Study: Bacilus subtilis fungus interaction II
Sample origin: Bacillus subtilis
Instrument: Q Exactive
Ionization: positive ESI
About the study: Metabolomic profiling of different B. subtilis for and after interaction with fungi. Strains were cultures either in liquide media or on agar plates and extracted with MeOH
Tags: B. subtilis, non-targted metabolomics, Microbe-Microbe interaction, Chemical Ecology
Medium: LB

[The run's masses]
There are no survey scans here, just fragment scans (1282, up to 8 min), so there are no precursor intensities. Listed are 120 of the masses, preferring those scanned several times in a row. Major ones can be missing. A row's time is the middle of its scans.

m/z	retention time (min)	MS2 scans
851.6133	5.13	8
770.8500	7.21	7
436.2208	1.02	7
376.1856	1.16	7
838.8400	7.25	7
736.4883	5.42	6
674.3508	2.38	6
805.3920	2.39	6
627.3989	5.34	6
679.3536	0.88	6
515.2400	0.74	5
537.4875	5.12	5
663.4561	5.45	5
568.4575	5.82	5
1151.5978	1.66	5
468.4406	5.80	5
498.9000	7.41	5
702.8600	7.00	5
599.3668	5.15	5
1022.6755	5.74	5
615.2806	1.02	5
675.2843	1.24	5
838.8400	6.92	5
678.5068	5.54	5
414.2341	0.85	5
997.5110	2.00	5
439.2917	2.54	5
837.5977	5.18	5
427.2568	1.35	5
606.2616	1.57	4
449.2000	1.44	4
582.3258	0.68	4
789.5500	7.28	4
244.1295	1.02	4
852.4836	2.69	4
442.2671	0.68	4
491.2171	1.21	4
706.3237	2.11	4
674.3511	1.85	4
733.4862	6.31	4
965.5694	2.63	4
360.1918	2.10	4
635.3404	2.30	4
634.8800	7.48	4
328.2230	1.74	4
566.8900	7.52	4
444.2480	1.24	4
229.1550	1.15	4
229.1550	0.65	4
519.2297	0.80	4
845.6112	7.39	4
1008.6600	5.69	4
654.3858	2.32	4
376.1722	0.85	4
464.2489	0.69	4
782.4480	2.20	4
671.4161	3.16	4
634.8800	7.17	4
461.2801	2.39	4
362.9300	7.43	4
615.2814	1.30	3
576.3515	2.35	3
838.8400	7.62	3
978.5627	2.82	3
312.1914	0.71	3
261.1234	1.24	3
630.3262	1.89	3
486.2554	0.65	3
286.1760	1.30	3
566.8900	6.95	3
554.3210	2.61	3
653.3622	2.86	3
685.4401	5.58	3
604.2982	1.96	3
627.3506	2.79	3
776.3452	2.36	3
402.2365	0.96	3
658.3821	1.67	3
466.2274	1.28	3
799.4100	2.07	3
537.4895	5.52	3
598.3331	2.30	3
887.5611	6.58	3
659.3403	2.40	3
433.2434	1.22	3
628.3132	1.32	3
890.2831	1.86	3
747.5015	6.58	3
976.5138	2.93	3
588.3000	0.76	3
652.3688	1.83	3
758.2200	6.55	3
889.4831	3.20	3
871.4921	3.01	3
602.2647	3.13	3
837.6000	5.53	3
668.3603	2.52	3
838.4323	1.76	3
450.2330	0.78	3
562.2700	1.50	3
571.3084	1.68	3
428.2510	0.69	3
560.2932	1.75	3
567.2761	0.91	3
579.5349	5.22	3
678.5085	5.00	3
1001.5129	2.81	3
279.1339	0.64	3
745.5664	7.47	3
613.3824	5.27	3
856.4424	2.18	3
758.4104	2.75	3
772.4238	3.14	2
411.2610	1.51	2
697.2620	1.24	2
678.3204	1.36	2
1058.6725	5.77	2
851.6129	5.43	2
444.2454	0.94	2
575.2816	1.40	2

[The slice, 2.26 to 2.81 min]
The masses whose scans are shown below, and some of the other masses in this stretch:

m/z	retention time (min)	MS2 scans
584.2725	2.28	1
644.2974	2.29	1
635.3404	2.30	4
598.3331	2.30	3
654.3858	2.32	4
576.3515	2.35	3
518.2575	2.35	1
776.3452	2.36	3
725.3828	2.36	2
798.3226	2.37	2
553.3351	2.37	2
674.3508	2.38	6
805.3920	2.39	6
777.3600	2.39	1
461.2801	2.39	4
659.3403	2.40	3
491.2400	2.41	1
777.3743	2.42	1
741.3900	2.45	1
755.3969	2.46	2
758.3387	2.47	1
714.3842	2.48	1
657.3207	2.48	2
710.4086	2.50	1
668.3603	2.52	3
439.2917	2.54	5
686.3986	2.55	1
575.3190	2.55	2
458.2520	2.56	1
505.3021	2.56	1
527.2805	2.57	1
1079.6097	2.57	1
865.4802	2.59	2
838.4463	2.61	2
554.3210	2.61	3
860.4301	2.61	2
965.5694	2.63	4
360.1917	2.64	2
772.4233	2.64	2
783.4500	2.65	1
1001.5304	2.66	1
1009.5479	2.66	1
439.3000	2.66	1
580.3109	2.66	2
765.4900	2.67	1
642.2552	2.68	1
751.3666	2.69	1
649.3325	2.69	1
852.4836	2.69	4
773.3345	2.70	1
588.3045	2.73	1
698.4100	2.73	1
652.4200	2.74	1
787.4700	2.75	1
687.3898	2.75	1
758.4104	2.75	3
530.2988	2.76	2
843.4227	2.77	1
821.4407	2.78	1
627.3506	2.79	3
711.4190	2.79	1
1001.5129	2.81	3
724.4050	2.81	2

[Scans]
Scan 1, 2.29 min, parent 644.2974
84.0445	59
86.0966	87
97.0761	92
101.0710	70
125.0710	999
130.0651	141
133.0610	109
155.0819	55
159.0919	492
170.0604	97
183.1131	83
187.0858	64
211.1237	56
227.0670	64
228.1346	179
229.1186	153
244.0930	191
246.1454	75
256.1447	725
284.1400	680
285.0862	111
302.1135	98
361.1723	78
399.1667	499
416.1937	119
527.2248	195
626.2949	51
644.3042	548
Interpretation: Low-mass fragments fit 159.0919 C10H11N2+, 155.0819 C7H11N2O2+, 130.0651 C9H8N+, 125.0710 C6H9N2O+, 101.0710 C4H9N2O+, 97.0761 C5H9N2+, 86.0966 C5H12N+, 84.0445 C4H6NO+. Often a marker: 159.0919 (tryptophan immonium); isomers are possible. Candidate ion formulas, none certain: C36H42N3O8+, score 0.09. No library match.

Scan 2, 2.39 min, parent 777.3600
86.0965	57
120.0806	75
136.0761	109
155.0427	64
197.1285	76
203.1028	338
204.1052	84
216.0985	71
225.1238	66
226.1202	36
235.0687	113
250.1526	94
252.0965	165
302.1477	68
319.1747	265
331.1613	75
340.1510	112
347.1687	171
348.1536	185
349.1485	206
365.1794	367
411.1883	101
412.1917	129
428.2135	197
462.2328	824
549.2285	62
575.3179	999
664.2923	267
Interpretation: Low-mass fragments fit 136.0761 C8H10NO+, 120.0806 C8H10N+, 86.0965 C5H12N+. No formula scored well. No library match.

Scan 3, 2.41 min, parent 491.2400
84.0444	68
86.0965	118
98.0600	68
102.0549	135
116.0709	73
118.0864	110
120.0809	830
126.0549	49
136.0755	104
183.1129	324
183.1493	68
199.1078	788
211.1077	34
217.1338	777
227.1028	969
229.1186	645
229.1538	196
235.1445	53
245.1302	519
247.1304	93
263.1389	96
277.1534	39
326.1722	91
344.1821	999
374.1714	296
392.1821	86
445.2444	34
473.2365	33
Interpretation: Low-mass fragments fit 120.0809 C8H10N+, 118.0864 C5H12NO2+, 116.0709 C5H10NO2+, 102.0549 C4H8NO2+, 98.0600 C5H8NO+, 86.0965 C5H12N+, 84.0444 C4H6NO+. Often a marker: 120.0809 (phenylalanine immonium); isomers are possible. No formula scored well. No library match.

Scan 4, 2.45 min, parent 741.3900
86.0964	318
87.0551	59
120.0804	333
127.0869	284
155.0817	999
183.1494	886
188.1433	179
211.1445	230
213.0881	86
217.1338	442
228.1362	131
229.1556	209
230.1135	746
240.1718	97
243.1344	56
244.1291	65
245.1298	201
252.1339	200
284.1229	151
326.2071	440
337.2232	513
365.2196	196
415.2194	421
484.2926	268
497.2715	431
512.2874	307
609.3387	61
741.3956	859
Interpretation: Ion formula probably C36H53N8O9+. (p = 0.55).
Assigned peaks:
- m/z 86.0964 C5H12N+
- m/z 87.0551 C3H7N2O+
- m/z 120.0804 C8H10N+
- m/z 127.0869 C6H11N2O+
- m/z 155.0817 C7H11N2O2+
- m/z 183.1494 C10H19N2O+
- m/z 188.1433 C13H18N+
- m/z 211.1445 C11H19N2O2+
- m/z 217.1338 C13H17N2O+
- m/z 229.1556 C11H21N2O3+
- m/z 230.1135 C9H16N3O4+
- m/z 240.1718 C12H22N3O2+
- m/z 243.1344 C11H19N2O4+
- m/z 244.1291 C10H18N3O4+
- m/z 245.1298 C14H17N2O2+
- m/z 252.1339 C12H18N3O3+
- m/z 326.2071 C16H28N3O4+
- m/z 741.3956 C36H53N8O9+ (precursor)
Chance of each structure for C36H52N8O9 [M+H]+:
- CCC(C)C(NC(=O)C1CCCN1C(=O)CNC(=O)C1CCCN1C(=O)C(N)Cc1ccccc1)C(=O)N1CCCC1C(=O)NC(CC(N)=O)C(=O)O: 0.30
- other: 0.70

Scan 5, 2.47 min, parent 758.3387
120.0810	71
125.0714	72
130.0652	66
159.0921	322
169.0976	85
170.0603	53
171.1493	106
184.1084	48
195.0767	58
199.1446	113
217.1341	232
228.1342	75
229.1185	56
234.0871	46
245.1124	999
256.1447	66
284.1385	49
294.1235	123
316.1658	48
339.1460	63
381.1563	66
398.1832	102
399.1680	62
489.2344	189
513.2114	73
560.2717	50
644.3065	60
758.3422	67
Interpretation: Low-mass fragments fit 171.1493 C9H19N2O+, 169.0976 C8H13N2O2+, 159.0921 C10H11N2+, 130.0652 C9H8N+, 125.0714 C6H9N2O+, 120.0810 C8H10N+. Often a marker: 159.0921 (tryptophan immonium); isomers are possible. No formula scored well. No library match.

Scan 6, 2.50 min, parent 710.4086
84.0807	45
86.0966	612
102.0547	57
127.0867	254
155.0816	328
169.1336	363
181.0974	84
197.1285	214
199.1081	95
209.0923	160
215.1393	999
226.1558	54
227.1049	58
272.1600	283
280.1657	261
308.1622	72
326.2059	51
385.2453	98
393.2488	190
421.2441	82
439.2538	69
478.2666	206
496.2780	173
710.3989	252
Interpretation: Tentatively CC(C)CC(NC(=O)C(NC(=O)C1CCCN1C(=O)C(N)CCC(=O)O)C(C)C)C(=O)NCC(=O)N1CCCC1C(=O)NC(C(=O)O)C(C)C or a related isomer (C33H55N7O10, [M+H]+). (p = 0.60).
Assigned peaks:
- m/z 84.0807 C5H10N+
- m/z 86.0966 C5H12N+
- m/z 102.0547 C4H8NO2+
- m/z 127.0867 C6H11N2O+
- m/z 155.0816 C7H11N2O2+
- m/z 169.1336 C9H17N2O+
- m/z 181.0974 C9H13N2O2+
- m/z 197.1285 C10H17N2O2+
- m/z 199.1081 C9H15N2O3+
- m/z 209.0923 C10H13N2O3+
- m/z 215.1393 C10H19N2O3+
- m/z 226.1558 C11H20N3O2+
- m/z 227.1049 C11H11N6+
- m/z 272.1600 C12H22N3O4+
- m/z 280.1657 C14H22N3O3+
- m/z 496.2780 C23H38N5O7+

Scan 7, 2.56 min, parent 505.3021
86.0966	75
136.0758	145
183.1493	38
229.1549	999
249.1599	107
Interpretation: Tentatively CCC(C)C(NC(=O)C1CCCN1C(=O)C(NC(=O)C(N)Cc1ccc(O)cc1)C(C)CC)C(=O)O or a related isomer (C26H40N4O6, [M+H]+). (p = 0.53). Likely class: Polypeptides.
Assigned peaks:
- m/z 86.0966 C5H12N+
- m/z 136.0758 C8H10NO+
- m/z 229.1549 C11H21N2O3+
- m/z 249.1599 C14H21N2O2+
Chance of each structure for C26H40N4O6 [M+H]+:
- CCC(C)C(NC(=O)C1CCCN1C(=O)C(NC(=O)C(N)Cc1ccc(O)cc1)C(C)CC)C(=O)O: 0.38
- CCC(C)C(NC(=O)C1CCCN1C(=O)C(CC(C)C)NC(=O)C(N)Cc1ccc(O)cc1)C(=O)O (in silico): 0.03
- CCC(C)C(NC(=O)C(N)Cc1ccc(O)cc1)C(=O)N1CCCC1C(=O)NC(CC(C)C)C(=O)O (in silico): 0.03
- other: 0.56

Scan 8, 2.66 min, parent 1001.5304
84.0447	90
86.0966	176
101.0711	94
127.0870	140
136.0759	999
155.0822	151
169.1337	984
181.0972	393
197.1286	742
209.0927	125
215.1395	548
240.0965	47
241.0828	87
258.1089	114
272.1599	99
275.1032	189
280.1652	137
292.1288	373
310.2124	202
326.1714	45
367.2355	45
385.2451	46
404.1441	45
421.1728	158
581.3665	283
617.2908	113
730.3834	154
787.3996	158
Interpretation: Ion C47H73N10O14+, likely [M+H]+ of C47H72N10O14; structure open. (p = 0.86). Likely class: Carboxylic acids and derivatives.
Assigned peaks:
- m/z 84.0447 C4H6NO+
- m/z 86.0966 C5H12N+
- m/z 101.0711 C4H9N2O+
- m/z 127.0870 C6H11N2O+
- m/z 136.0759 C8H10NO+
- m/z 155.0822 C7H11N2O2+
- m/z 169.1337 C9H17N2O+
- m/z 181.0972 C9H13N2O2+
- m/z 197.1286 C10H17N2O2+
- m/z 209.0927 C10H13N2O3+
- m/z 215.1395 C10H19N2O3+
- m/z 258.1089 C10H16N3O5+
- m/z 272.1599 C12H22N3O4+
- m/z 280.1652 C14H22N3O3+
- m/z 292.1288 C14H18N3O4+
- m/z 310.2124 C16H28N3O3+
Chance of each structure for C47H72N10O14 [M+H]+:
- CC(C)CC(NC(=O)C(NC(=O)C1CCCN1C(=O)C(CCC(=O)O)NC(=O)C(CCC(N)=O)NC(=O)C(N)Cc1ccc(O)cc1)C(C)C)C(=O)NCC(=O)N1CCCC1C(=O)NC(C(=O)O)C(C)C: 0.43
- other: 0.57

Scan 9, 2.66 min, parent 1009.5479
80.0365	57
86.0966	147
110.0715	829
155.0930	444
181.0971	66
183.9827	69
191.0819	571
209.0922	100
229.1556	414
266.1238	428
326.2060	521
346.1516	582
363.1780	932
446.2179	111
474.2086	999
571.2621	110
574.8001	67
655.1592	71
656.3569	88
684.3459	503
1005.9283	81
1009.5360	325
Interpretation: Low-mass fragments fit 155.0930 C6H11N4O+, 110.0715 C5H8N3+, 86.0966 C5H12N+. Often a marker: 110.0715 (histidine immonium); isomers are possible. No formula scored well. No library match.

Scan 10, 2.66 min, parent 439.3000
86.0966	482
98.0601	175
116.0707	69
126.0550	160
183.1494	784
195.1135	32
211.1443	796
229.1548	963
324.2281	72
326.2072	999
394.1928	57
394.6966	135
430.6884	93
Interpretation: Low-mass fragments fit 126.0550 C6H8NO2+, 116.0707 C5H10NO2+, 98.0601 C5H8NO+, 86.0966 C5H12N+. Often a marker: 86.0966 (leucine or isoleucine immonium); isomers are possible. No formula scored well. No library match.

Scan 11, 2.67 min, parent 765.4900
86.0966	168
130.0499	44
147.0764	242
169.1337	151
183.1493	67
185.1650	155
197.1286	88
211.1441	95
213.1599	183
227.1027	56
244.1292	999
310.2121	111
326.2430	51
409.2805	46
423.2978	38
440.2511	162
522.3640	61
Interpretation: Ion C37H65N8O9+, likely [M+H]+ of C37H64N8O9; structure open. (p = 0.76).
Assigned peaks:
- m/z 86.0966 C5H12N+
- m/z 130.0499 C5H8NO3+
- m/z 147.0764 C5H11N2O3+
- m/z 169.1337 C9H17N2O+
- m/z 183.1493 C10H19N2O+
- m/z 185.1650 C10H21N2O+
- m/z 197.1286 C10H17N2O2+
- m/z 211.1441 C11H19N2O2+
- m/z 213.1599 C11H21N2O2+
- m/z 227.1027 C10H15N2O4+
- m/z 244.1292 C10H18N3O4+
- m/z 310.2121 C16H28N3O3+
- m/z 440.2511 C20H34N5O6+

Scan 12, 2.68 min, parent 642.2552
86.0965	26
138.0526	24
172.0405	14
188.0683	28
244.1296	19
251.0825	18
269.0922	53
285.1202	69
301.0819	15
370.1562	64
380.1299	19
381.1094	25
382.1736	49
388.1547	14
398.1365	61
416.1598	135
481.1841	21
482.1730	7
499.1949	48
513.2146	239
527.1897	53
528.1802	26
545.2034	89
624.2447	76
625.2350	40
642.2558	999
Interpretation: Ion C29H41N5NaO8S+, likely [M+Na]+ of C29H41N5O8S; structure open. (p = 0.82).
Assigned peaks:
- m/z 86.0965 C5H12N+
- m/z 138.0526 C5H9NNaO2+
- m/z 188.0683 C9H11NNaO2+
- m/z 244.1296 C10H18N3O4+
- m/z 380.1299 C20H23NNaO3S+
- m/z 513.2146 C24H34N4NaO5S+
- m/z 624.2447 C29H39N5NaO7S+
- m/z 642.2558 C29H41N5NaO8S+ (precursor)
Chance of each structure for C29H41N5O8S [M+Na]+:
- CSCCC(NC(=O)CCC(N)C(=O)O)C(=O)N1CCCC1C(=O)NC(Cc1ccccc1)C(=O)N1CCCC1C(=O)O (in silico): 0.21
- other: 0.79

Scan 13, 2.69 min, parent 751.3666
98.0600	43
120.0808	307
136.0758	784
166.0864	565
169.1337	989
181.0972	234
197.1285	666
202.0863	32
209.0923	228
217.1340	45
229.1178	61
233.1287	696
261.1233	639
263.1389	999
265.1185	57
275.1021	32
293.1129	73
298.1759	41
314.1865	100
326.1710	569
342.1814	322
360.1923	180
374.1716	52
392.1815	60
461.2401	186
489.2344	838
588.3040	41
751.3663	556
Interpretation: Likely CC(C)C(NC(=O)C1CCCN1C(=O)C(N)Cc1ccc(O)cc1)C(=O)NC(CCC(=O)O)C(=O)N1CCCC1C(=O)NC(Cc1ccccc1)C(=O)O or a close isomer (C38H50N6O10, [M+H]+). (p = 0.79). Likely class: Carboxylic acids and derivatives.
Assigned peaks:
- m/z 98.0600 C5H8NO+
- m/z 120.0808 C8H10N+
- m/z 136.0758 C8H10NO+
- m/z 166.0864 C9H12NO2+
- m/z 169.1337 C9H17N2O+
- m/z 181.0972 C9H13N2O2+
- m/z 197.1285 C10H17N2O2+
- m/z 209.0923 C10H13N2O3+
- m/z 217.1340 C13H17N2O+
- m/z 229.1178 C10H17N2O4+
- m/z 233.1287 C13H17N2O2+
- m/z 261.1233 C14H17N2O3+
- m/z 263.1389 C14H19N2O3+
- m/z 265.1185 C13H17N2O4+
- m/z 293.1129 C14H17N2O5+
- m/z 298.1759 C14H24N3O4+
- m/z 314.1865 C18H24N3O2+
- m/z 326.1710 C15H24N3O5+
- m/z 342.1814 C19H24N3O3+
- m/z 360.1923 C19H26N3O4+
- m/z 374.1716 C19H24N3O5+
- m/z 392.1815 C19H26N3O6+
- m/z 489.2344 C24H33N4O7+
- m/z 588.3040 C29H42N5O8+
- m/z 751.3663 C38H51N6O10+ (precursor)

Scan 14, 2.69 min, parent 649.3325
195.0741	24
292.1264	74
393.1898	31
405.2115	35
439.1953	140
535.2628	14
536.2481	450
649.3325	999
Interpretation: Likely Isoleucine, L-prolyl-phenylalanyl-prolylglycyl-prolyl-, CCC(C)C(NC(=O)C1CCCN1C(=O)CNC(=O)C1CCCN1C(=O)C(Cc1ccccc1)NC(=O)C1CCCN1)C(=O)O or a close isomer (C32H46N6O7, [M+Na]+). (p = 0.70). Likely class: Polypeptides.
Assigned peaks:
- m/z 195.0741 C7H12N2NaO3+
- m/z 536.2481 C26H35N5NaO6+
- m/z 649.3325 C32H46N6NaO7+ (precursor)

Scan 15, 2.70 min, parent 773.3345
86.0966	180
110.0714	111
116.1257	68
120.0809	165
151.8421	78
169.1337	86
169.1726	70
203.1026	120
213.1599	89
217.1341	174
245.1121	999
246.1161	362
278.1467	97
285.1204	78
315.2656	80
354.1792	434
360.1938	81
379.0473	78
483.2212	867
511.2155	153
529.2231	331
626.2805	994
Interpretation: Low-mass fragments fit 169.1337 C9H17N2O+, 120.0809 C8H10N+, 110.0714 C5H8N3+, 86.0966 C5H12N+. Often a marker: 120.0809 (phenylalanine immonium), 86.0966 (leucine or isoleucine immonium); isomers are possible. No formula scored well. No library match.

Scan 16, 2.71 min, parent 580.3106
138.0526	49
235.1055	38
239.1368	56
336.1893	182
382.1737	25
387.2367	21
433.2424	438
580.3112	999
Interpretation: Likely CC(C)C(N)C(=O)NC(C(=O)N1CCCC1C(=O)N1CCCC1C(=O)NC(Cc1ccccc1)C(=O)O)C(C)C or a close isomer (C29H43N5O6, [M+Na]+). (p = 0.78).
Assigned peaks:
- m/z 138.0526 C5H9NNaO2+
- m/z 235.1055 C10H16N2NaO3+
- m/z 239.1368 C10H20N2NaO3+
- m/z 387.2367 C19H32N4NaO3+
- m/z 433.2424 C20H34N4NaO5+
- m/z 580.3112 C29H43N5NaO6+ (precursor)

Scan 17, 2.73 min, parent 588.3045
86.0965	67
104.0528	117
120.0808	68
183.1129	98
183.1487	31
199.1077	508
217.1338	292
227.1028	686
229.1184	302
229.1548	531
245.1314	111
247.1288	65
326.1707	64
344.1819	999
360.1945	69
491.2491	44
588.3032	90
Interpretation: Ion C29H42N5O8+, likely [M+H]+ of C29H41N5O8; structure open. (p = 0.78).
Assigned peaks:
- m/z 86.0965 C5H12N+
- m/z 120.0808 C8H10N+
- m/z 183.1129 C9H15N2O2+
- m/z 199.1077 C9H15N2O3+
- m/z 217.1338 C13H17N2O+
- m/z 227.1028 C10H15N2O4+
- m/z 229.1184 C10H17N2O4+
- m/z 229.1548 C11H21N2O3+
- m/z 247.1288 C10H19N2O5+
- m/z 326.1707 C15H24N3O5+
- m/z 344.1819 C15H26N3O6+
- m/z 491.2491 C24H35N4O7+
- m/z 588.3032 C29H42N5O8+ (precursor)
Chance of each structure for C29H41N5O8 [M+H]+:
- CC(C)C(NC(=O)C(CCC(=O)O)NC(=O)C1CCCN1C(=O)C(Cc1ccccc1)NC(=O)C1CCCN1)C(=O)O (in silico): 0.22
- other: 0.78

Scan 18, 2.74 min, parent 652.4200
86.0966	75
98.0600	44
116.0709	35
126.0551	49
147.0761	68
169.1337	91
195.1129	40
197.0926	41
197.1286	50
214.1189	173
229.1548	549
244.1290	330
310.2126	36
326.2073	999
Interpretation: Low-mass fragments fit 169.1337 C9H17N2O+, 147.0761 C5H11N2O3+, 86.0966 C5H12N+. No formula scored well. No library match.

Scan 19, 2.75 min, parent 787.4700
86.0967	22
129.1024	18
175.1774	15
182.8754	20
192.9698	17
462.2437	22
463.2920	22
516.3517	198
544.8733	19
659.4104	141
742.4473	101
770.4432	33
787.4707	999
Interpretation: Elutes with scan 11, and the two masses fit one molecule, C37H64N8O9, as [M+H]+ there and [M+Na]+ here. So this ion is probably C37H64N8NaO9+.
Assigned peaks:
- m/z 86.0967 C5H12N+
- m/z 129.1024 C6H13N2O+
- m/z 742.4473 C36H61N7NaO8+
- m/z 770.4432 C37H61N7NaO9+
- m/z 787.4707 C37H64N8NaO9+ (precursor)

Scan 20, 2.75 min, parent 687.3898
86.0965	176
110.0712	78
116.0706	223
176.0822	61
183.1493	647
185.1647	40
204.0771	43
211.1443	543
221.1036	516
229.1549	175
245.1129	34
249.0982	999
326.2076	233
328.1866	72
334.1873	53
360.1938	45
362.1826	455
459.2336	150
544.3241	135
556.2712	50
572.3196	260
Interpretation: Low-mass fragments fit 116.0706 C5H10NO2+, 110.0712 C5H8N3+, 86.0965 C5H12N+. Often a marker: 86.0965 (leucine or isoleucine immonium); isomers are possible. No formula scored well. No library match.

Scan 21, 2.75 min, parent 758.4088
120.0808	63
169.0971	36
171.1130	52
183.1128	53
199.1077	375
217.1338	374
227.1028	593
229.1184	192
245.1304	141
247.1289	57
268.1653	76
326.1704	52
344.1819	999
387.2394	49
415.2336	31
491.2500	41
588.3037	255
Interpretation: Ion C37H56N7O10+, likely [M+H]+ of C37H55N7O10; structure open. (p = 0.85). Likely class: Carboxylic acids and derivatives.
Assigned peaks:
- m/z 120.0808 C8H10N+
- m/z 171.1130 C8H15N2O2+
- m/z 183.1128 C9H15N2O2+
- m/z 199.1077 C9H15N2O3+
- m/z 217.1338 C13H17N2O+
- m/z 227.1028 C10H15N2O4+
- m/z 229.1184 C10H17N2O4+
- m/z 247.1289 C10H19N2O5+
- m/z 268.1653 C13H22N3O3+
- m/z 326.1704 C15H24N3O5+
- m/z 491.2500 C24H35N4O7+
- m/z 588.3037 C29H42N5O8+
Chance of each structure for C37H55N7O10 [M+H]+:
- CC(NC(=O)C(N)C(C)C)C(=O)N1CCCC1C(=O)NC(Cc1ccccc1)C(=O)N1CCCC1C(=O)NC(CCC(=O)O)C(=O)NC(C(=O)O)C(C)C (in silico): 0.22
- other: 0.78

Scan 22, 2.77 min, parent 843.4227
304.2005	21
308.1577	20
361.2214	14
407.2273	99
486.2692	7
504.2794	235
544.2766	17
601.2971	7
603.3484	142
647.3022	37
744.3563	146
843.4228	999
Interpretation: Ion formula probably C38H60N8NaO12+. (p = 0.58).
Assigned peaks:
- m/z 304.2005 C15H27N3NaO2+
- m/z 843.4228 C38H60N8NaO12+ (precursor)
Chance of each structure for C38H60N8O12 [M+Na]+:
- CC(C)CC(NC(=O)C(NC(=O)C1CCCN1C(=O)C(CCC(=O)O)NC(=O)C1CCC(=O)N1)C(C)C)C(=O)NCC(=O)N1CCCC1C(=O)NC(C(=O)O)C(C)C (in silico): 0.10
- other: 0.90

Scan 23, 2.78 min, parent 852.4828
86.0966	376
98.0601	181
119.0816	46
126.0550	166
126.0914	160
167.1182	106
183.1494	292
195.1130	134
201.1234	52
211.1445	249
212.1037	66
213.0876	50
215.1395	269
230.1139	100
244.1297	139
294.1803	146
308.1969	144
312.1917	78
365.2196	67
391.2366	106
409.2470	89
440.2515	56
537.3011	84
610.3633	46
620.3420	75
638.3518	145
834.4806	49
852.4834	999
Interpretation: Ion formula probably C39H66N9O12+. (p = 0.56).
Assigned peaks:
- m/z 86.0966 C5H12N+
- m/z 98.0601 C5H8NO+
- m/z 119.0816 C4H11N2O2+
- m/z 126.0550 C6H8NO2+
- m/z 126.0914 C7H12NO+
- m/z 167.1182 C9H15N2O+
- m/z 183.1494 C10H19N2O+
- m/z 195.1130 C10H15N2O2+
- m/z 201.1234 C9H17N2O3+
- m/z 211.1445 C11H19N2O2+
- m/z 212.1037 C9H14N3O3+
- m/z 213.0876 C9H13N2O4+
- m/z 215.1395 C10H19N2O3+
- m/z 230.1139 C9H16N3O4+
- m/z 244.1297 C10H18N3O4+
- m/z 308.1969 C16H26N3O3+
- m/z 312.1917 C15H26N3O4+
- m/z 391.2366 C21H27N8+
- m/z 409.2470 C21H29N8O+
- m/z 852.4834 C39H66N9O12+ (precursor)

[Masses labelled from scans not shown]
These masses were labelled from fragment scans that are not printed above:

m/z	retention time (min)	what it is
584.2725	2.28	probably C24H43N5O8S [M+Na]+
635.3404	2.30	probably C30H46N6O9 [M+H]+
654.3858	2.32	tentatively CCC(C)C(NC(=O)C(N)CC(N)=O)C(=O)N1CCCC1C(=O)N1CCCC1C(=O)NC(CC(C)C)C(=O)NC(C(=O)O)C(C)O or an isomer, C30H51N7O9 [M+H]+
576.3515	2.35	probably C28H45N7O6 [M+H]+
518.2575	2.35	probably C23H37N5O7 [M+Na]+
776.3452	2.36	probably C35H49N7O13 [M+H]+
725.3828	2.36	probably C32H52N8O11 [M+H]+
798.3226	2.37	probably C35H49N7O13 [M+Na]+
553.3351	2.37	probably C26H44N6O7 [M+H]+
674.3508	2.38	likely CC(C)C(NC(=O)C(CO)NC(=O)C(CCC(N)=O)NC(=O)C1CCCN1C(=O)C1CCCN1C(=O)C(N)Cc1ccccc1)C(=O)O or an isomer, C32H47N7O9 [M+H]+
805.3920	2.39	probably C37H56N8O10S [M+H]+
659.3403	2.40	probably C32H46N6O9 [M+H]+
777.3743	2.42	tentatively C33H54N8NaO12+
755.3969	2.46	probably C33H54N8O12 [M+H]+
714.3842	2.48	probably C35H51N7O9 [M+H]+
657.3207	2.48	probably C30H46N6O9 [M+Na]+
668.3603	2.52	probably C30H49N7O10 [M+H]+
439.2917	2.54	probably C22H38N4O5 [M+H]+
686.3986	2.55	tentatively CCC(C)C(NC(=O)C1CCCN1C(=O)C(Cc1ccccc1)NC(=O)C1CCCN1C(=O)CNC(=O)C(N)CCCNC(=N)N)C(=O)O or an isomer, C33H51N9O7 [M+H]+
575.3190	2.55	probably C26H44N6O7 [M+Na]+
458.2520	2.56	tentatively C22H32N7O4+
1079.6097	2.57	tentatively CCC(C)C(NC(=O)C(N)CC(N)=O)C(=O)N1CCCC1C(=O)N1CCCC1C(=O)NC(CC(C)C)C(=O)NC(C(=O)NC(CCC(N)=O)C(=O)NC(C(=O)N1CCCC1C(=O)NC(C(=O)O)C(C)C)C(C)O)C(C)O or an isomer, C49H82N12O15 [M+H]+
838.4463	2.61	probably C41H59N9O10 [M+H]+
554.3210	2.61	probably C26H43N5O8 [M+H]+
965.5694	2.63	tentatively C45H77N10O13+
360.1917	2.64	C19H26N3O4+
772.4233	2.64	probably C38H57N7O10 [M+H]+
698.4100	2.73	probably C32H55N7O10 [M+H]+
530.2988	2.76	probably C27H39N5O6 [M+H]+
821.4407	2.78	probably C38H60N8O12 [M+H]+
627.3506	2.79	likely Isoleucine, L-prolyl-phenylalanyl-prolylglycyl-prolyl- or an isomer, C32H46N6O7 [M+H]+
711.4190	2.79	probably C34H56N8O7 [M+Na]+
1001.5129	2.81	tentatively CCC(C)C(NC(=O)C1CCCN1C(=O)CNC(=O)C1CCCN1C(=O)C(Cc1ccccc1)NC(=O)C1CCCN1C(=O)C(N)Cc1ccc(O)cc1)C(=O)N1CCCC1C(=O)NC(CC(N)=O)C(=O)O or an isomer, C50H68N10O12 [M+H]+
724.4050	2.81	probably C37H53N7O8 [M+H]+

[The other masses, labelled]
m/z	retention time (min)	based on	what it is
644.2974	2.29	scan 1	unlabelled
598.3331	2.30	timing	probably [M+Na]+ of the molecule that gives 576.3515 (C28H45N7O6)
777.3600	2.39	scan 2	unlabelled
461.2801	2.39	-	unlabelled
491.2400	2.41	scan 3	unlabelled
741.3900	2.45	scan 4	tentatively C36H53N8O9+
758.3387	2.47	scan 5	unlabelled
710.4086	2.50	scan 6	tentatively CC(C)CC(NC(=O)C(NC(=O)C1CCCN1C(=O)C(N)CCC(=O)O)C(C)C)C(=O)NCC(=O)N1CCCC1C(=O)NC(C(=O)O)C(C)C or an isomer, C33H55N7O10 [M+H]+
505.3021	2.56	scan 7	tentatively CCC(C)C(NC(=O)C1CCCN1C(=O)C(NC(=O)C(N)Cc1ccc(O)cc1)C(C)CC)C(=O)O or an isomer, C26H40N4O6 [M+H]+
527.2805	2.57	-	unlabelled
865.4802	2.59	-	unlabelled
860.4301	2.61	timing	probably [M+Na]+ of the molecule that gives 838.4463 (C41H59N9O10)
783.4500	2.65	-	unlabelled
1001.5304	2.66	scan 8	probably C47H72N10O14 [M+H]+
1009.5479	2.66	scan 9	unlabelled
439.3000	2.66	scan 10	unlabelled
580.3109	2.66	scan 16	likely CC(C)C(N)C(=O)NC(C(=O)N1CCCC1C(=O)N1CCCC1C(=O)NC(Cc1ccccc1)C(=O)O)C(C)C or an isomer, C29H43N5O6 [M+Na]+
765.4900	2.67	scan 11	probably C37H64N8O9 [M+H]+
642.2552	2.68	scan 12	probably C29H41N5O8S [M+Na]+
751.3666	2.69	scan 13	likely CC(C)C(NC(=O)C1CCCN1C(=O)C(N)Cc1ccc(O)cc1)C(=O)NC(CCC(=O)O)C(=O)N1CCCC1C(=O)NC(Cc1ccccc1)C(=O)O or an isomer, C38H50N6O10 [M+H]+
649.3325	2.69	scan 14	likely Isoleucine, L-prolyl-phenylalanyl-prolylglycyl-prolyl- or an isomer, C32H46N6O7 [M+Na]+
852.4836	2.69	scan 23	tentatively C39H66N9O12+
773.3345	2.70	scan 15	unlabelled
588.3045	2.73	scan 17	probably C29H41N5O8 [M+H]+
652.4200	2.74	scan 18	unlabelled
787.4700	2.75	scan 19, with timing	probably [M+Na]+ of the molecule that gives 765.4900 (C37H64N8O9)
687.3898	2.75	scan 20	unlabelled
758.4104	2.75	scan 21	probably C37H55N7O10 [M+H]+
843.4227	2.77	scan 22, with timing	probably [M+Na]+ of the molecule that gives 821.4407 (C38H60N8O12)

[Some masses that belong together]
- At 2.35 min, 2 masses probably come from one molecule, C28H45N7O6: 576.3515 [M+H]+ and 598.3331 [M+Na]+.
- At 2.61 min, 2 masses probably come from one molecule, C41H59N9O10: 838.4463 [M+H]+ and 860.4301 [M+Na]+.
- At 2.67 min, 2 masses probably come from one molecule, C37H64N8O9: 765.4900 [M+H]+ and 787.4700 [M+Na]+.
- At 2.78 min, 2 masses probably come from one molecule, C38H60N8O12: 821.4407 [M+H]+ and 843.4227 [M+Na]+.